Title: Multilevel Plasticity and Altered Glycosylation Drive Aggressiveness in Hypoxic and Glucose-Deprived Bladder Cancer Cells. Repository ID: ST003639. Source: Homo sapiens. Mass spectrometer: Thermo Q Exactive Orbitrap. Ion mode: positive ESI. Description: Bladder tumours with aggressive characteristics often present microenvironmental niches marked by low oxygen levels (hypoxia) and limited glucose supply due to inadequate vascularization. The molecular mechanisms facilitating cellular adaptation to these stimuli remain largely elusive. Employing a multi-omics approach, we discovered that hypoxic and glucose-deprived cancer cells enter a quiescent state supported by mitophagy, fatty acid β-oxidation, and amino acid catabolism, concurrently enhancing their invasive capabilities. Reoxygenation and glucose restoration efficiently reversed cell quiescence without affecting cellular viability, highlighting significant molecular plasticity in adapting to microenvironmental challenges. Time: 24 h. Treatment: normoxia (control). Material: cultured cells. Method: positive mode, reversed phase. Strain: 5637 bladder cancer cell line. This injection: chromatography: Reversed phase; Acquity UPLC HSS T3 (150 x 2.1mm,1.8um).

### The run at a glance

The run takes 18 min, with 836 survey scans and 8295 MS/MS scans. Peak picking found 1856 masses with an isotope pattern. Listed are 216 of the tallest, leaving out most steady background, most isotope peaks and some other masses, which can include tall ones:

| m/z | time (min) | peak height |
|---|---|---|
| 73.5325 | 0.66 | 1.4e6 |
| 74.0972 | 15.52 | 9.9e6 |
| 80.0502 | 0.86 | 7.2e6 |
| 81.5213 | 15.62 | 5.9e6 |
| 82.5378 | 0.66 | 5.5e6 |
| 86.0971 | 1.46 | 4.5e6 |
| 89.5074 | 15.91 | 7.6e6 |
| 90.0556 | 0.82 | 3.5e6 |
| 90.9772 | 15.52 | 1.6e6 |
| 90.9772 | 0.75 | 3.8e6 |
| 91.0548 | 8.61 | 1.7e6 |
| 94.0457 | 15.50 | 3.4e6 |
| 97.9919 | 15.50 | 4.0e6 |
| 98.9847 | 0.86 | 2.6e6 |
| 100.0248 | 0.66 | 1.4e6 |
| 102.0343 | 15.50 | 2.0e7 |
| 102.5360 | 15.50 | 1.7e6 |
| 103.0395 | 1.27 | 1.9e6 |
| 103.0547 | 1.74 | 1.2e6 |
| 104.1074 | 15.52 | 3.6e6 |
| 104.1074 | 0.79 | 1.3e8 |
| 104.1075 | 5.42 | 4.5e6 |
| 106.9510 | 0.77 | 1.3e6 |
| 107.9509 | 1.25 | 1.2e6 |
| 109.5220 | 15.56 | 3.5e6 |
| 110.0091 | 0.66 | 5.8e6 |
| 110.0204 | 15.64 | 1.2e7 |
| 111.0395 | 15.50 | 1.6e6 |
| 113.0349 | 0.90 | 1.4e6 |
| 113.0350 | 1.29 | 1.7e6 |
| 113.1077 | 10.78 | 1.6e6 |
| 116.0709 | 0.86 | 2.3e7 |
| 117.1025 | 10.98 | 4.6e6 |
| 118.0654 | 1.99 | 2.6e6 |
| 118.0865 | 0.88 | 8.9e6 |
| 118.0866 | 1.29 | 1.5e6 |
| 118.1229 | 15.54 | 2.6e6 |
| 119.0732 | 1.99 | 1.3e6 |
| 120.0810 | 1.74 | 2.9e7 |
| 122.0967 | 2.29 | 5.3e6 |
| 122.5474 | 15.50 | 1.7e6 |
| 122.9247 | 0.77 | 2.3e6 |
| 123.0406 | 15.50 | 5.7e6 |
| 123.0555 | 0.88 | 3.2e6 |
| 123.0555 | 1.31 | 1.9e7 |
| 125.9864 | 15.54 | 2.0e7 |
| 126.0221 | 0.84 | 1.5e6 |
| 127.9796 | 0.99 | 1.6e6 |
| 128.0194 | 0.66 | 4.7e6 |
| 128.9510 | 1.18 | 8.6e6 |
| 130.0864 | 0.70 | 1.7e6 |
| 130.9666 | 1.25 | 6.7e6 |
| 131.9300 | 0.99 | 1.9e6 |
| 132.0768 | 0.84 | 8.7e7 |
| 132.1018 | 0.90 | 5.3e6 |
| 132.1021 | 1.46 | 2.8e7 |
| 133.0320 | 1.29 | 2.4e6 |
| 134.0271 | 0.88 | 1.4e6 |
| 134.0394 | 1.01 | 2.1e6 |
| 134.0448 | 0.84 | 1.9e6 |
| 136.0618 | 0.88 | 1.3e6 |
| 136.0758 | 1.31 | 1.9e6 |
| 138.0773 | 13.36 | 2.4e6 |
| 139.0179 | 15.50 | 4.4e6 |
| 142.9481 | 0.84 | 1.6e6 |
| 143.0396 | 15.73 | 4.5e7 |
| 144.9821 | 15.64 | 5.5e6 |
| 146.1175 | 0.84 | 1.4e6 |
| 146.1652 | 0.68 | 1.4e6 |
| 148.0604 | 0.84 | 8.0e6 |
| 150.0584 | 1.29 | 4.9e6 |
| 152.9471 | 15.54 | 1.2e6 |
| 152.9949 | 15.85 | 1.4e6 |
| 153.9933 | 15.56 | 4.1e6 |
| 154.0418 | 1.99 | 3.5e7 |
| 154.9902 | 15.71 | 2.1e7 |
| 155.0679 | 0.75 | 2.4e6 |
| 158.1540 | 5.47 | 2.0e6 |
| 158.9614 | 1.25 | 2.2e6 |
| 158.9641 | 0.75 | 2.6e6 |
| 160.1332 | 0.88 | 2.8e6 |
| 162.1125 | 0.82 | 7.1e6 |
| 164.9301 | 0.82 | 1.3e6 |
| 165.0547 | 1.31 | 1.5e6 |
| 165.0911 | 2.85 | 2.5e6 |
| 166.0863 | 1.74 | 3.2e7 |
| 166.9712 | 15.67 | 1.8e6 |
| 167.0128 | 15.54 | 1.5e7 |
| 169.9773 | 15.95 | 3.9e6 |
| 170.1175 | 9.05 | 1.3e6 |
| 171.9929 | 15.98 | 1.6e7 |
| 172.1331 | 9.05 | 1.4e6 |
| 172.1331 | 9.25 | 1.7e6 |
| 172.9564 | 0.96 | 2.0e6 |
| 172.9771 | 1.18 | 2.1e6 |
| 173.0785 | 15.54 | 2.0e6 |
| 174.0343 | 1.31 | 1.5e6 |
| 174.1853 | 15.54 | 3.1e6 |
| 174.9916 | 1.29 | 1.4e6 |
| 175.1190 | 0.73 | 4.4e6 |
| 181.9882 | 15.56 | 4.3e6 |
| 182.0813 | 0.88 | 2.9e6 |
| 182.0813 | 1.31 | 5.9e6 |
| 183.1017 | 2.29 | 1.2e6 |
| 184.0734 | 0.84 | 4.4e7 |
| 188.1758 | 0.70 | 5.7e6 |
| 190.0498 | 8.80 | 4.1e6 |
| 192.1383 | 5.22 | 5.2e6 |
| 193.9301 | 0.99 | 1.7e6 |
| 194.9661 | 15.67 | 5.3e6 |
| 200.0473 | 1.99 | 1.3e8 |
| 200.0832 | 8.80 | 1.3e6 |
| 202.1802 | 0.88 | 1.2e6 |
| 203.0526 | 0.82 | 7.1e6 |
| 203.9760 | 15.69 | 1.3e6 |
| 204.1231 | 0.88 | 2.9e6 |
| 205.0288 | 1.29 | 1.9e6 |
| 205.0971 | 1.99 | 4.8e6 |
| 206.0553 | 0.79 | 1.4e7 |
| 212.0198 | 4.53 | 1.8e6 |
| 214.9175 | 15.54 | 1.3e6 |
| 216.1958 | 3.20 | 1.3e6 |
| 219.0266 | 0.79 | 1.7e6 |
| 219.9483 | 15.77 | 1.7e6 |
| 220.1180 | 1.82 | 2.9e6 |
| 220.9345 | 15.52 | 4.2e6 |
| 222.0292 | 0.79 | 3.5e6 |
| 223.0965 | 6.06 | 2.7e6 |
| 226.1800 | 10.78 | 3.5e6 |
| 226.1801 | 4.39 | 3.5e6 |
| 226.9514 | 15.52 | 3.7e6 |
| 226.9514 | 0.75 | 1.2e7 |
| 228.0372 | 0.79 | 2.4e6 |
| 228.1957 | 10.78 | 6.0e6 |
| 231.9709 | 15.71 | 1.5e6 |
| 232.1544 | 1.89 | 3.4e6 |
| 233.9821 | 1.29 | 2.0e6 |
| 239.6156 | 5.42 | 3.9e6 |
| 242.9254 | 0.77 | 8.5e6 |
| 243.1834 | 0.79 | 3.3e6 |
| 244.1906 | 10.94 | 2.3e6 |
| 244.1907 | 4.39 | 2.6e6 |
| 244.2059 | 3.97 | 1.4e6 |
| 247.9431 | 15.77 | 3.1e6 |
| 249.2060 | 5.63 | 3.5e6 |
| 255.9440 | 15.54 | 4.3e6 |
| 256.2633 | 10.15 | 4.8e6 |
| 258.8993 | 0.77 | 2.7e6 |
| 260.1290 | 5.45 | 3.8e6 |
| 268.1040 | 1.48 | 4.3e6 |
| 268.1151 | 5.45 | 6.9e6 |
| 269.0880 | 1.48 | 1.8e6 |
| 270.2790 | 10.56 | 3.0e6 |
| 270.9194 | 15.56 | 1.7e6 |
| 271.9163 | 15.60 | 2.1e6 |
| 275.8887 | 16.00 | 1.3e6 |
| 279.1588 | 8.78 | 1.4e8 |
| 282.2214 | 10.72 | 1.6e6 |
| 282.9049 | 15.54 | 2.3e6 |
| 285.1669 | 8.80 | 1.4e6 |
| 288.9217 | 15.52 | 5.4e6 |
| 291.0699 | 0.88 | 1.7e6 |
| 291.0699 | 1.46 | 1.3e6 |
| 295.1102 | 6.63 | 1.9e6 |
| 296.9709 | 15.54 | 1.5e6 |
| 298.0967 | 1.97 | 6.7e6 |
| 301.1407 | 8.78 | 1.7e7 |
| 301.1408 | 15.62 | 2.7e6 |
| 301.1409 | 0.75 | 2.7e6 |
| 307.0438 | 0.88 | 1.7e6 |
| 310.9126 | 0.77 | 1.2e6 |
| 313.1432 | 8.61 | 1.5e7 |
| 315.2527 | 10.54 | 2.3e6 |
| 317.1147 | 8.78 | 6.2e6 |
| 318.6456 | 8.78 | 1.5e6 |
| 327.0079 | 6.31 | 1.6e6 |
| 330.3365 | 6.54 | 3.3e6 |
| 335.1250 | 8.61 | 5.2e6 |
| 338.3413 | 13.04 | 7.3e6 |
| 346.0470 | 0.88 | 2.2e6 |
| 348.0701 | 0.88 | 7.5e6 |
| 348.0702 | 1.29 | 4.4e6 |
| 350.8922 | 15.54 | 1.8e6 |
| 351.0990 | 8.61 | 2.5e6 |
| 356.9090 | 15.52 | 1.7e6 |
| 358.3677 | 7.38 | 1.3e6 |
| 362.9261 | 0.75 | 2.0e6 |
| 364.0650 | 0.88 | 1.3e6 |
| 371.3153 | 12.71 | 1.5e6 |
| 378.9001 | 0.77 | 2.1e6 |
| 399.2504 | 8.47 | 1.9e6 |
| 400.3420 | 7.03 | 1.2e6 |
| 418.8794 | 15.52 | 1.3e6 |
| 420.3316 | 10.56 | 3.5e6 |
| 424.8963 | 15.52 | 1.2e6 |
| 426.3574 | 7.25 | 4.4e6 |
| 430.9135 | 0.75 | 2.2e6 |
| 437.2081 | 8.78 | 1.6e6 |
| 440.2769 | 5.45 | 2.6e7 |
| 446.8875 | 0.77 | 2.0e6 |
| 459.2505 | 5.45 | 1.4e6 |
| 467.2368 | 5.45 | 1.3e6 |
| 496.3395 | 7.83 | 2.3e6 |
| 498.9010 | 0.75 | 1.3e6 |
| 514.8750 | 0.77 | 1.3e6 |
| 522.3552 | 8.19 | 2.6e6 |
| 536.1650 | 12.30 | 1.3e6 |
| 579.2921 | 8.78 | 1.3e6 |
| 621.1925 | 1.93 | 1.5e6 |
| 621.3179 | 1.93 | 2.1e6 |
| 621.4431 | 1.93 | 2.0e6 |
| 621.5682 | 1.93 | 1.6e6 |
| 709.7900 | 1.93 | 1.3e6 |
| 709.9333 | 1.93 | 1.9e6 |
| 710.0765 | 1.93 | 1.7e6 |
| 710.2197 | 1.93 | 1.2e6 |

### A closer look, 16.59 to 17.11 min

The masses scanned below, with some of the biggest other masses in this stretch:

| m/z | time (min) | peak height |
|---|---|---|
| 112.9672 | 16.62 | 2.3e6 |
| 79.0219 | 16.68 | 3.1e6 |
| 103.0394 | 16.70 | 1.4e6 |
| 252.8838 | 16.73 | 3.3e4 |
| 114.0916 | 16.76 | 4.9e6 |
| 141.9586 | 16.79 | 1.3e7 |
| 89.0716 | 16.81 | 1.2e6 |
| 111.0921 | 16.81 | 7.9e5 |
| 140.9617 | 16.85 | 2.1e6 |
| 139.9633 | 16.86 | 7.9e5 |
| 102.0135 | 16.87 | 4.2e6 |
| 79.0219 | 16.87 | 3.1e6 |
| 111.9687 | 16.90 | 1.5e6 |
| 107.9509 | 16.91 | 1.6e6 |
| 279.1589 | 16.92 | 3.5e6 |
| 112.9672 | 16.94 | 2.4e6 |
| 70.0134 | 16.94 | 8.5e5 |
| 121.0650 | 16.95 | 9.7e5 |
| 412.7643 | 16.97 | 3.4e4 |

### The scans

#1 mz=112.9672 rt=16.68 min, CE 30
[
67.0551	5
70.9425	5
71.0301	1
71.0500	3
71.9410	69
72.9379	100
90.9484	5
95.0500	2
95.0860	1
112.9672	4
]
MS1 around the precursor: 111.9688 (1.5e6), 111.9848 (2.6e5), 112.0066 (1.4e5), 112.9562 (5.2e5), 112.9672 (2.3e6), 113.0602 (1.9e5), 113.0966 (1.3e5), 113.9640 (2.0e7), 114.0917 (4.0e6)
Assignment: Likely inorganic or metal-containing ion.

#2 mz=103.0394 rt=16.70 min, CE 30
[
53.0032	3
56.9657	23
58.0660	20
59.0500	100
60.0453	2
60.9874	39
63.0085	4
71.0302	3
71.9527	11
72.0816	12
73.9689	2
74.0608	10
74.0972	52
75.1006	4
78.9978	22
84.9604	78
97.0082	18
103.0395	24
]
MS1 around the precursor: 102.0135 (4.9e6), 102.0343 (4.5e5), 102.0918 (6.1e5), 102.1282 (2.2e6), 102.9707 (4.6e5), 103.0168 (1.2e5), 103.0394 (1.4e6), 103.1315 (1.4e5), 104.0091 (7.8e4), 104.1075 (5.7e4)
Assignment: Losses from the precursor: CO2 to 59.0500. Tentative composition C4H7O3+. The call may need more than this one scan.

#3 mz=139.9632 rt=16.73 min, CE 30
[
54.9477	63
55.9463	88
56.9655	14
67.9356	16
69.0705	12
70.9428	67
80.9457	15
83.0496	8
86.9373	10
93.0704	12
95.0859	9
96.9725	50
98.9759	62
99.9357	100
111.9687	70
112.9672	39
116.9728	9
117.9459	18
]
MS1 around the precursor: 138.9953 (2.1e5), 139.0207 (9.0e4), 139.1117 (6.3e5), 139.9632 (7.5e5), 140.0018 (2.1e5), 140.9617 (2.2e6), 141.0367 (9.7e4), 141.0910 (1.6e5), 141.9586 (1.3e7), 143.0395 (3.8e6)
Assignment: Likely inorganic or metal-containing ion.

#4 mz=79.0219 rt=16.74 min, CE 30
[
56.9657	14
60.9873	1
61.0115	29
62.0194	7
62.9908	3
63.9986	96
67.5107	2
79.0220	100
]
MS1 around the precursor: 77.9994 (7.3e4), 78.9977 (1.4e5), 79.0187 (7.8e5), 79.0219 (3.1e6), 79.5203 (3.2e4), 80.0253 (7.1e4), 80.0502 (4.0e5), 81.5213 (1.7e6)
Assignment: Losses from the precursor: H2O to 61.0115. Tentative composition C2H7OS+.
Possible structures for C2H6OS [M+H]+ (probability):
Dimethyl sulfoxide, C[S+](C)[O-]: 0.41
2-Mercaptoethanol, OCCS: 0.04
not listed: 0.55

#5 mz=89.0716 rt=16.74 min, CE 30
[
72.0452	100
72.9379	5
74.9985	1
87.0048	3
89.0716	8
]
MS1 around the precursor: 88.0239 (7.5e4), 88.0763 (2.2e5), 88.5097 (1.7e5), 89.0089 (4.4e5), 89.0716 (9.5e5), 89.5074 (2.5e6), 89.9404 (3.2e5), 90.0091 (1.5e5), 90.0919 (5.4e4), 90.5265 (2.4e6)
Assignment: Losses from the precursor: NH3 to 72.0452. Likely formula C3H8N2O ([M+H]+, ion C3H9N2O+). The spectrum may be mixed.
Possible structures for C3H8N2O [M+H]+ (probability):
1,1-Dimethylurea, CN(C)C(N)=O: 0.07
beta-alaninamide, NCCC(N)=O: 0.07
not listed: 0.86

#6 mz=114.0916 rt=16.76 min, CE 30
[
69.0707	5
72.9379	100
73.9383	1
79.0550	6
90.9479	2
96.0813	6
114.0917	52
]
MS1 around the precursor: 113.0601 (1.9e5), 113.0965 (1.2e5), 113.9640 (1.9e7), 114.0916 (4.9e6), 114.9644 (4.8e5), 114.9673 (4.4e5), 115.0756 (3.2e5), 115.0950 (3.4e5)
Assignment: Assigned ions: 96.0813 C6H10N+, 79.0550 C6H7+, 69.0707 C5H9+. Tentative composition C6H12NO+. Much of the strong signal is not assigned to this ion. The spectrum may be mixed.

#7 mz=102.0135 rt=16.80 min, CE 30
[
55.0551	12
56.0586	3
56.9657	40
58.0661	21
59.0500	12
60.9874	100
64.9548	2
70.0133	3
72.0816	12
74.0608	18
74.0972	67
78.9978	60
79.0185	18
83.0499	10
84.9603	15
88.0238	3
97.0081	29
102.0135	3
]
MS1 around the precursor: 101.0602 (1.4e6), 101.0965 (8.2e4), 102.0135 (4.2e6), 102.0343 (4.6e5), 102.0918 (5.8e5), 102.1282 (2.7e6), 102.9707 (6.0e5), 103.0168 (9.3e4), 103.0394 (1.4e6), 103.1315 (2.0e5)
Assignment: Not annotated. The spectrum may be mixed.

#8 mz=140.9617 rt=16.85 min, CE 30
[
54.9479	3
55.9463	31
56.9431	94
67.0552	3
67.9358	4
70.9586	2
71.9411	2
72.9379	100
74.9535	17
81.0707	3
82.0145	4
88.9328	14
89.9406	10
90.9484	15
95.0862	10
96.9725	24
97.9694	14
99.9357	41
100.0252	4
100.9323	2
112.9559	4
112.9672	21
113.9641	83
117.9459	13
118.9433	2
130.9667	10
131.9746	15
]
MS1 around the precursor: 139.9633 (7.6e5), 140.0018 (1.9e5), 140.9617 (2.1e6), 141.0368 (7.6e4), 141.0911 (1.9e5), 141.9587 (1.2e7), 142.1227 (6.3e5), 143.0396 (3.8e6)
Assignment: Likely inorganic or metal-containing ion.

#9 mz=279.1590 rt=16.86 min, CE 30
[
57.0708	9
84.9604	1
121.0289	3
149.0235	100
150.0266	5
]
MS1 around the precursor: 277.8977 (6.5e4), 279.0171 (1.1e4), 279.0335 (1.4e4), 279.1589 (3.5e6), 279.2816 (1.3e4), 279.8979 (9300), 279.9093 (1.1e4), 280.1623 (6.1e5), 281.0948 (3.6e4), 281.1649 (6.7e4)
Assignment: Fragment formulas: 149.0235 C8H5O3+, 57.0708 C4H9+. [M+H]+ of C16H22O4; a weak lead is Dibutyl phthalate, CCCCOC(=O)c1ccccc1C(=O)OCCCC or something close to it. Class: Benzene and substituted derivatives.

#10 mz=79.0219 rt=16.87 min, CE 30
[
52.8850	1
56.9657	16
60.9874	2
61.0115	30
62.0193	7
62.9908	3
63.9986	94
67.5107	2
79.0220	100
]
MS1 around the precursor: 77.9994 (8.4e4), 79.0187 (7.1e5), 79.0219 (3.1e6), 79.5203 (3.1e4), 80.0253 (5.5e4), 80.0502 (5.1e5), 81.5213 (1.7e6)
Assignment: Losses from the precursor: H2O to 61.0115. Tentative composition C2H7OS+.
Possible structures for C2H6OS [M+H]+ (probability):
Dimethyl sulfoxide, C[S+](C)[O-]: 0.41
2-Mercaptoethanol, OCCS: 0.04
not listed: 0.55

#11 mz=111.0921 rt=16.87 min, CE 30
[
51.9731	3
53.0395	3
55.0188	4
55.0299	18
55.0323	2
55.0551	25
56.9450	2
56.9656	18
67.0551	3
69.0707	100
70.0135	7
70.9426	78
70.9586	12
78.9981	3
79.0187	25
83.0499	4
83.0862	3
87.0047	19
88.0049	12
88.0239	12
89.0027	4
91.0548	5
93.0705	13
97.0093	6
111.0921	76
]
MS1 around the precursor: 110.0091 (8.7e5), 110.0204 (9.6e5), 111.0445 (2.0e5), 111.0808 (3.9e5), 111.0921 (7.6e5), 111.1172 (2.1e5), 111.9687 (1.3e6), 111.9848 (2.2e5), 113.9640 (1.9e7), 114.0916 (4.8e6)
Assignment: Tentative composition C6H11N2+. The call may need more than this one scan. The spectrum may be mixed.

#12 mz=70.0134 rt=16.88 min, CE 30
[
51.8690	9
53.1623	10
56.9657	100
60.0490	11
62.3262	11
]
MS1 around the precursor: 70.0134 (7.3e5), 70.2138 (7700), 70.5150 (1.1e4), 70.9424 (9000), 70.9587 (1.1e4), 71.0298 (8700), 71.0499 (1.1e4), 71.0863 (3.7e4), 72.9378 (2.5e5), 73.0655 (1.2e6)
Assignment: Likely inorganic or metal-containing ion. A better scan would help confirm this.

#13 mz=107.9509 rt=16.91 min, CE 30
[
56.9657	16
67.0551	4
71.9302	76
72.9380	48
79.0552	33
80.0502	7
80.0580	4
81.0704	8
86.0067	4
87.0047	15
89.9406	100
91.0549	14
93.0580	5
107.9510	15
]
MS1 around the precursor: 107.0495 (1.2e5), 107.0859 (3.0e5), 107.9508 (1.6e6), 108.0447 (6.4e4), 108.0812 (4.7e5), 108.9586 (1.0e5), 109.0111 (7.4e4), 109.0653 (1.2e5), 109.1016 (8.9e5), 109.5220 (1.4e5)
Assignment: Probably not a sample metabolite as such: iron adduct ion, FeH4O3+.

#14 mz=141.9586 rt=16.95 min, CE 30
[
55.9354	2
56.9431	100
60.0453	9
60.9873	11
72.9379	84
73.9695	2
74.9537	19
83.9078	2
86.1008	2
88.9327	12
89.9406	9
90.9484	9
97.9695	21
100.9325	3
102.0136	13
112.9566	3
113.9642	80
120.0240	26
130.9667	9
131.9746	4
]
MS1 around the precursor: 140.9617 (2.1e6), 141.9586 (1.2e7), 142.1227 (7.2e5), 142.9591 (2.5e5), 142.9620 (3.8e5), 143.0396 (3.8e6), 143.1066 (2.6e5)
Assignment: Likely inorganic or metal-containing ion.

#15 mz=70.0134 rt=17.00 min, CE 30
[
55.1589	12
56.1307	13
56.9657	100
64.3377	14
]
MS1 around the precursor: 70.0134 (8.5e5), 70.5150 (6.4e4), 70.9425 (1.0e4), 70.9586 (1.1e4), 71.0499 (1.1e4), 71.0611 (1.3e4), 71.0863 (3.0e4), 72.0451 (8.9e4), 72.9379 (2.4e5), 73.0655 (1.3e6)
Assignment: Likely inorganic or metal-containing ion. A better scan would help confirm this.

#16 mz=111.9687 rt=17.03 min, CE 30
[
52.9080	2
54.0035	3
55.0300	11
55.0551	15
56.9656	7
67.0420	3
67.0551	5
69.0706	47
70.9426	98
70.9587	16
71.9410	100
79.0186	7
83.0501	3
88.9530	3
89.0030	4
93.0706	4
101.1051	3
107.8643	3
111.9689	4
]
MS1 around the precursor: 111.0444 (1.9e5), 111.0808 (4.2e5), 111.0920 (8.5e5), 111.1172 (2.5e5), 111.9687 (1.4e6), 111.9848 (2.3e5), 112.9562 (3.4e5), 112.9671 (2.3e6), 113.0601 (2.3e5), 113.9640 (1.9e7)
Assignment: Not annotated.

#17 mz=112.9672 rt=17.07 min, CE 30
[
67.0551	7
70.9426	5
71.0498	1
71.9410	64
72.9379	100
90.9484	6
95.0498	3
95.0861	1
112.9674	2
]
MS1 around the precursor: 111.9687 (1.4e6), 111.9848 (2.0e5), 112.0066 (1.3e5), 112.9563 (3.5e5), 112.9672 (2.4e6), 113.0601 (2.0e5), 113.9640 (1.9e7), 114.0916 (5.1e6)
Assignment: Likely inorganic or metal-containing ion.

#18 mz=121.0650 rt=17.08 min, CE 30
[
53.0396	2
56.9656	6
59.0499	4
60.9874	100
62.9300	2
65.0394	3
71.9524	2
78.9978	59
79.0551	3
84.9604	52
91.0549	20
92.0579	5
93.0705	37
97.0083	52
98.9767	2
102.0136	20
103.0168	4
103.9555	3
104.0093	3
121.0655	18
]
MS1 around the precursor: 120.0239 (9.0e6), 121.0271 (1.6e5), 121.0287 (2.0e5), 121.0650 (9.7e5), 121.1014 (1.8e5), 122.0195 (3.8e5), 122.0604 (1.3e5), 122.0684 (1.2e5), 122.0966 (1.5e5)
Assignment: Losses from the precursor: CO to 93.0705, CH2O to 91.0549. Tentative composition C8H9O+. The call may need more than this one scan. Much of the strong signal is not assigned to this ion.

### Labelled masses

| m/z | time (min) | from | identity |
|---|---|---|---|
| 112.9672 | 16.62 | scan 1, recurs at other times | probably an inorganic or metal-containing ion (perhaps background, or a peak's tail) |
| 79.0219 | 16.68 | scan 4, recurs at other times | tentatively C2H7OS+ (perhaps background, or a peak's tail) |
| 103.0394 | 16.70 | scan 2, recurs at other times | tentatively C4H7O3+ (perhaps background, or a peak's tail) |
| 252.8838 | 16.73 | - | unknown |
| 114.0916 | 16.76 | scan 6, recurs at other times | tentatively C6H12NO+ (the spectrum may be mixed) (perhaps background, or a peak's tail) |
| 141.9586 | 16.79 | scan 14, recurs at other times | probably an inorganic or metal-containing ion (perhaps background, or a peak's tail) |
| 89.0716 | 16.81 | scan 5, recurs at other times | probably C3H8N2O [M+H]+ (the spectrum may be mixed) (perhaps background, or a peak's tail) |
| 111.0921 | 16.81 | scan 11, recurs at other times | tentatively C6H11N2+ (the spectrum may be mixed) (perhaps background, or a peak's tail) |
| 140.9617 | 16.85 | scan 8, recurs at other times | probably an inorganic or metal-containing ion (perhaps background, or a peak's tail) |
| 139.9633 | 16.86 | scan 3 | probably an inorganic or metal-containing ion |
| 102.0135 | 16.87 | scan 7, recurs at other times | unknown (perhaps background, or a peak's tail) |
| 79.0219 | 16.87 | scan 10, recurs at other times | tentatively C2H7OS+ (perhaps background, or a peak's tail) |
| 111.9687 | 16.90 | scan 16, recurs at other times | unknown (perhaps background, or a peak's tail) |
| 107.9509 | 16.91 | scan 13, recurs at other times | probably an iron adduct ion (perhaps background, or a peak's tail) |
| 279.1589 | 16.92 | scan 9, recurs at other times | tentatively Dibutyl phthalate or an isomer, C16H22O4 [M+H]+, usually a lab contaminant (perhaps background, or a peak's tail) |
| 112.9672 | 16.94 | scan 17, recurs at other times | probably an inorganic or metal-containing ion (perhaps background, or a peak's tail) |
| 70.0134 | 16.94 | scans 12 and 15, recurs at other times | probably an inorganic or metal-containing ion (perhaps background, or a peak's tail) |
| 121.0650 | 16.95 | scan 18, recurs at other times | tentatively C8H9O+ (the spectrum may be mixed) (perhaps background, or a peak's tail) |
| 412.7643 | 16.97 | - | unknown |